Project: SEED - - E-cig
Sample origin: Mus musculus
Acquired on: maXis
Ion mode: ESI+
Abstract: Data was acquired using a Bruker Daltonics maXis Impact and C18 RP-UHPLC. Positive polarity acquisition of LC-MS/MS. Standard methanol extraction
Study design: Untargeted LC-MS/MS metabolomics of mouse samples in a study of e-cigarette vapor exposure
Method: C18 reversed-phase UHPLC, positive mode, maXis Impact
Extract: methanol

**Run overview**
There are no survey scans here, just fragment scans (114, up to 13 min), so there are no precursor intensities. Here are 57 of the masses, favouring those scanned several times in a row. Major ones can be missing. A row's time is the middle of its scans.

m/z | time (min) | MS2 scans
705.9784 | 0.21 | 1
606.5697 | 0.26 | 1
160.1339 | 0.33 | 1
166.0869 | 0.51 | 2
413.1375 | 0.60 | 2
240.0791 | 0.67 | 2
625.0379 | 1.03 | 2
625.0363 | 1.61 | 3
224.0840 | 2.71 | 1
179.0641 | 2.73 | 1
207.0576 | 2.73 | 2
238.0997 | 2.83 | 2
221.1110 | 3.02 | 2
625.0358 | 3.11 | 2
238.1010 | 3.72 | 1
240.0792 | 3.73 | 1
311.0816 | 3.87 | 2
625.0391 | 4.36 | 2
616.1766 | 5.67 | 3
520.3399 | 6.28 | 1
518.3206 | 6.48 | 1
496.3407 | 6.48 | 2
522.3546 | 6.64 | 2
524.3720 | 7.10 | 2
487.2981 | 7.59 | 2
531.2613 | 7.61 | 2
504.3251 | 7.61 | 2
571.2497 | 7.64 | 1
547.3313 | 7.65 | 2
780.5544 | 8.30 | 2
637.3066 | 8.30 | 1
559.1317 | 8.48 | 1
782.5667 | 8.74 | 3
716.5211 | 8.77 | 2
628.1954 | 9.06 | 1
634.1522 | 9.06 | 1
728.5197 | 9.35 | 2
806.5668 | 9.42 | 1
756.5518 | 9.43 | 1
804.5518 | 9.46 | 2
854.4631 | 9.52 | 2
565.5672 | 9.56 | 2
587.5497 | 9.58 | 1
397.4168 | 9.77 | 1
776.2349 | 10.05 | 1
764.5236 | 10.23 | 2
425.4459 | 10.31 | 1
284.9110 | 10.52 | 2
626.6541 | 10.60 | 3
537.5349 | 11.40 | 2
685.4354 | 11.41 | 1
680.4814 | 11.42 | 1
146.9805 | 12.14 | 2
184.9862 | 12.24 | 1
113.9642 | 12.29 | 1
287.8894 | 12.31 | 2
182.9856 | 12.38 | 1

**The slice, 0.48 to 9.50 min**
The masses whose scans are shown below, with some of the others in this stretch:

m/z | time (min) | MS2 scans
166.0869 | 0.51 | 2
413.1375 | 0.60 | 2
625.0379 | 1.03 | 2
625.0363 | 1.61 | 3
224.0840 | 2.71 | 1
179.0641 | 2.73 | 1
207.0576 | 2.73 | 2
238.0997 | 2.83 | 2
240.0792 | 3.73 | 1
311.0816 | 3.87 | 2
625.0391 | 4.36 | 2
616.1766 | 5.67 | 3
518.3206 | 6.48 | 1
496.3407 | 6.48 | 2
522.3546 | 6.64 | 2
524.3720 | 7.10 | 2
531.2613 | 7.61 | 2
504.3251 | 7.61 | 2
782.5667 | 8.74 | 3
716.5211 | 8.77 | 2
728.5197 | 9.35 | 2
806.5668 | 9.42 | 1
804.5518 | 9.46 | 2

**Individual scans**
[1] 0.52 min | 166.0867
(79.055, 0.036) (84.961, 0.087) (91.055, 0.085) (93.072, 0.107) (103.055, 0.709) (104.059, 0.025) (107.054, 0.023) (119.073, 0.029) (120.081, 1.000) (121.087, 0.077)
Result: [M+H]+, C9H11NO2, NC(Cc1ccccc1)C(=O)O, Phenylalanine [level 2] A positional isomer or stereoisomer could give the same spectrum. Belongs to Organic acids and derivatives > Carboxylic acids and derivatives.
Peak assignments: m/z 79.055 C6H7+ (piece *c1ccccc1); m/z 91.055 C7H7+ benzyl/tropylium; m/z 103.055 C8H7+ (CH5NO2 lost); m/z 120.081 C8H10N+ phenylalanine immonium

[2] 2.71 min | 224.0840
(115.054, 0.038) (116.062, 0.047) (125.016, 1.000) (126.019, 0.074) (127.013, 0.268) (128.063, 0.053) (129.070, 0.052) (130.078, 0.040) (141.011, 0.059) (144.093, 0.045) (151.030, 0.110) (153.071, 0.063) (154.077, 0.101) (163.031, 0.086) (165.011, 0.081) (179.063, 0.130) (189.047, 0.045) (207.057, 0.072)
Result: Ion formula C12H15ClNO+; adduct and structure open. Class: Benzene and substituted derivatives.
Peak assignments: m/z 125.016 C7H6Cl+ (C5H9NO lost); m/z 129.070 C10H9+ (C2H6ClNO lost); m/z 141.011 C7H6ClO+ (C5H9N lost); m/z 151.030 C9H8Cl+ (C3H7NO lost); m/z 163.031 C10H8Cl+ (C2H7NO lost); m/z 165.011 C9H6ClO+ (C3H9N lost); m/z 179.063 C11H12Cl+ (CH3NO lost); m/z 189.047 C12H10Cl+ (H2O + NH3 lost); m/z 207.057 C12H12ClO+ (NH3 lost)

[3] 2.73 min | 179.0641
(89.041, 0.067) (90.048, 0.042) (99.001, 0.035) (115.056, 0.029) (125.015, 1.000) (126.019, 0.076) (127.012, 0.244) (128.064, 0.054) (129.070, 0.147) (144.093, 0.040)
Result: Ion formula C11H12Cl+; adduct and structure open. Class: Benzene and substituted derivatives.
Possible structures for C11H13ClO [M+H-H2O]+ (probability): 0.05 1-(2-chlorophenyl)cyclopentan-1-ol, OC1(c2ccccc2Cl)CCCC1; 0.04 (2-chlorophenyl)-cyclobutylmethanol, OC(c1ccccc1Cl)C1CCC1; 0.04 1-[(2-chlorophenyl)methyl]cyclobutan-1-ol, OC1(Cc2ccccc2Cl)CCC1; 0.03 (4-chlorophenyl)-cyclobutylmethanol, OC(c1ccc(Cl)cc1)C1CCC1; 0.84 not listed
Peak assignments: m/z 125.015 C7H6Cl+ (C4H6 lost); m/z 129.070 C10H9+ (CH3Cl lost)

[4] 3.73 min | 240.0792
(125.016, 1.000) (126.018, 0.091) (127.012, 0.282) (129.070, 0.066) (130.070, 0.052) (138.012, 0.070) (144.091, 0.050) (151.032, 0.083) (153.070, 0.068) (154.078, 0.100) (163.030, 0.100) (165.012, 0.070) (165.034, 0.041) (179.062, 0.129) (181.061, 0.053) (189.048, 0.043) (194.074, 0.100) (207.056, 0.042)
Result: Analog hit: Norketamine | NC1(c2ccccc2Cl)CCCCC1=O | [M+H]+ | delta +15.9949 | +O. That gives C12H14ClNO2 ([M+H]+). Probably an extra oxygen (hydroxylated or oxidized form); the site is not known. The link is tentative.
Peak assignments: m/z 125.016 C7H6Cl+ (C5H9NO2 lost); m/z 129.070 C10H9+ (C2H6ClNO2 lost); m/z 138.012 C7H5ClN+ (C5H10O2 lost); m/z 151.032 C9H8Cl+ (C3H7NO2 lost); m/z 153.070 C12H9+; m/z 165.012 C9H6ClO+ (C3H9NO lost); m/z 179.062 C11H12Cl+ (CH3NO2 lost)

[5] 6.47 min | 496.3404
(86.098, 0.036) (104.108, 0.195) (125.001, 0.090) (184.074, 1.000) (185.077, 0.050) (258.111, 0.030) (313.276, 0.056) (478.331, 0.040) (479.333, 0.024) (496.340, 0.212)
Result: Fragments are those of a lysophosphatidylcholine. Mass fits LPC 16:0, C24H50NO7P, as [M+H]+. The spectrum gives chain length, not branching or attachment site.
Peak assignments: m/z 104.108 C5H14NO+; m/z 125.001 C2H6O4P+; m/z 184.074 C5H15NO4P+; m/z 313.276 C19H37O3+ (C5H14NO4P lost); m/z 496.340 precursor

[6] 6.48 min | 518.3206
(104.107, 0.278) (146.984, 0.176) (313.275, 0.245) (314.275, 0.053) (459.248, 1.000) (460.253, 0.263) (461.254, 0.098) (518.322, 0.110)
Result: Appears at about the same time as scan 5, and the two masses fit one molecule, C24H50NO7P, as [M+H]+ there and [M+Na]+ here. Lipid LPC 16:0 (C24H50NO7P, [M+Na]+); chains and positions are not fixed.
Peak assignments: m/z 104.107 C5H14NO+; m/z 313.275 C19H37O3+; m/z 459.248 C21H41NaO7P+ (C3H9N lost); m/z 518.322 precursor

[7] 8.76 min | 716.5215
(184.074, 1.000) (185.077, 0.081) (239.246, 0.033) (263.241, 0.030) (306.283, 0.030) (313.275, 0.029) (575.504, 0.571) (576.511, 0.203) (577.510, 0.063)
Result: Ion formula C39H75NO8P+; adduct and structure open. Class: Glycerophospholipids.
Peak assignments: m/z 184.074 C5H15NO4P+; m/z 575.504 C37H67O4+ (C2H8NO4P lost); m/z 576.511 C33H71NO4P+ (C6H4O4 lost)

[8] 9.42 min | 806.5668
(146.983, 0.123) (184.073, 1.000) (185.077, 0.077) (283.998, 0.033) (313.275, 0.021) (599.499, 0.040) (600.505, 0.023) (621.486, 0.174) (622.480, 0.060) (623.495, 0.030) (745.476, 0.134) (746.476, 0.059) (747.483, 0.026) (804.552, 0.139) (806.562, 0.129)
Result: C46H81NO8P+; most likely C46H80NO8P as [M+H]+. No structure assigned. Class: Glycerophospholipids.
Peak assignments: m/z 184.073 C5H15NO4P+; m/z 622.480 C33H69NO7P+ (C13H12O lost)

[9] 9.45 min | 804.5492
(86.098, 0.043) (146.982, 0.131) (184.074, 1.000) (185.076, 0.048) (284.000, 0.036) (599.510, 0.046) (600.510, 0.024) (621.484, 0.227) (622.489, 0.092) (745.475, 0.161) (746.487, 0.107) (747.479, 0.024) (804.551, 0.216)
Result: Ion formula C44H80NNaO8P+; adduct and structure open. Class: Glycerophospholipids.
Peak assignments: m/z 86.098 C5H12N+; m/z 146.982 C2H5NaO4P+; m/z 745.475 C41H71NaO8P+ (C3H9N lost); m/z 804.551 precursor

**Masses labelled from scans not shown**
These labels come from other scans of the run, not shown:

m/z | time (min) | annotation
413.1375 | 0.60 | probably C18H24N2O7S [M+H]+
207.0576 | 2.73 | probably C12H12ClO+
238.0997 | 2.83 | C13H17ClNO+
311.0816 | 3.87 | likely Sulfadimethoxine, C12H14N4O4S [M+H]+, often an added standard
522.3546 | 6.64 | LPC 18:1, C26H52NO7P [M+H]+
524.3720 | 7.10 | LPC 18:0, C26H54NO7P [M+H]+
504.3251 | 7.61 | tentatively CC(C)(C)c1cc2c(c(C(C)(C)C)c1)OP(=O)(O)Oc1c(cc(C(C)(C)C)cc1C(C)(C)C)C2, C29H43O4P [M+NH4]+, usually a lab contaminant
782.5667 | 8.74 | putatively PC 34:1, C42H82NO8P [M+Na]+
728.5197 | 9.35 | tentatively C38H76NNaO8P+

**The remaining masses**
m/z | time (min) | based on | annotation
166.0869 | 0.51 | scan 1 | putatively Phenylalanine, C9H11NO2 [M+H]+
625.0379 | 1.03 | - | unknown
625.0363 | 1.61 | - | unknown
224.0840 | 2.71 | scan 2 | C12H15ClNO+
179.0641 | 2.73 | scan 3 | C11H12Cl+
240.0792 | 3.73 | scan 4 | probably C12H14ClNO2 [M+H]+
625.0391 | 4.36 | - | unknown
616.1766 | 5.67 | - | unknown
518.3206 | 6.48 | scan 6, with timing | probably [M+Na]+ of the molecule that gives 496.3407 (LPC 16:0)
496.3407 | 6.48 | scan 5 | LPC 16:0, C24H50NO7P [M+H]+
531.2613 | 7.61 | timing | probably [M+2Na-H]+ of the molecule that gives 504.3251 (C29H43O4P), usually a lab contaminant
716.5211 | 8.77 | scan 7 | C39H75NO8P+
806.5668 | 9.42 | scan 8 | probably C46H80NO8P [M+H]+
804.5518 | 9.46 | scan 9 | C44H80NNaO8P+

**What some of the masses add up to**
- At 6.48 min, 2 masses probably come from one molecule, LPC 16:0 (C24H50NO7P): 496.3407 [M+H]+ and 518.3206 [M+Na]+.
- At 7.61 min, 2 masses probably come from one molecule, tentatively CC(C)(C)c1cc2c(c(C(C)(C)C)c1)OP(=O)(O)Oc1c(cc(C(C)(C)C)cc1C(C)(C)C)C2 (C29H43O4P), usually a lab contaminant: 504.3251 [M+NH4]+ and 531.2613 [M+2Na-H]+.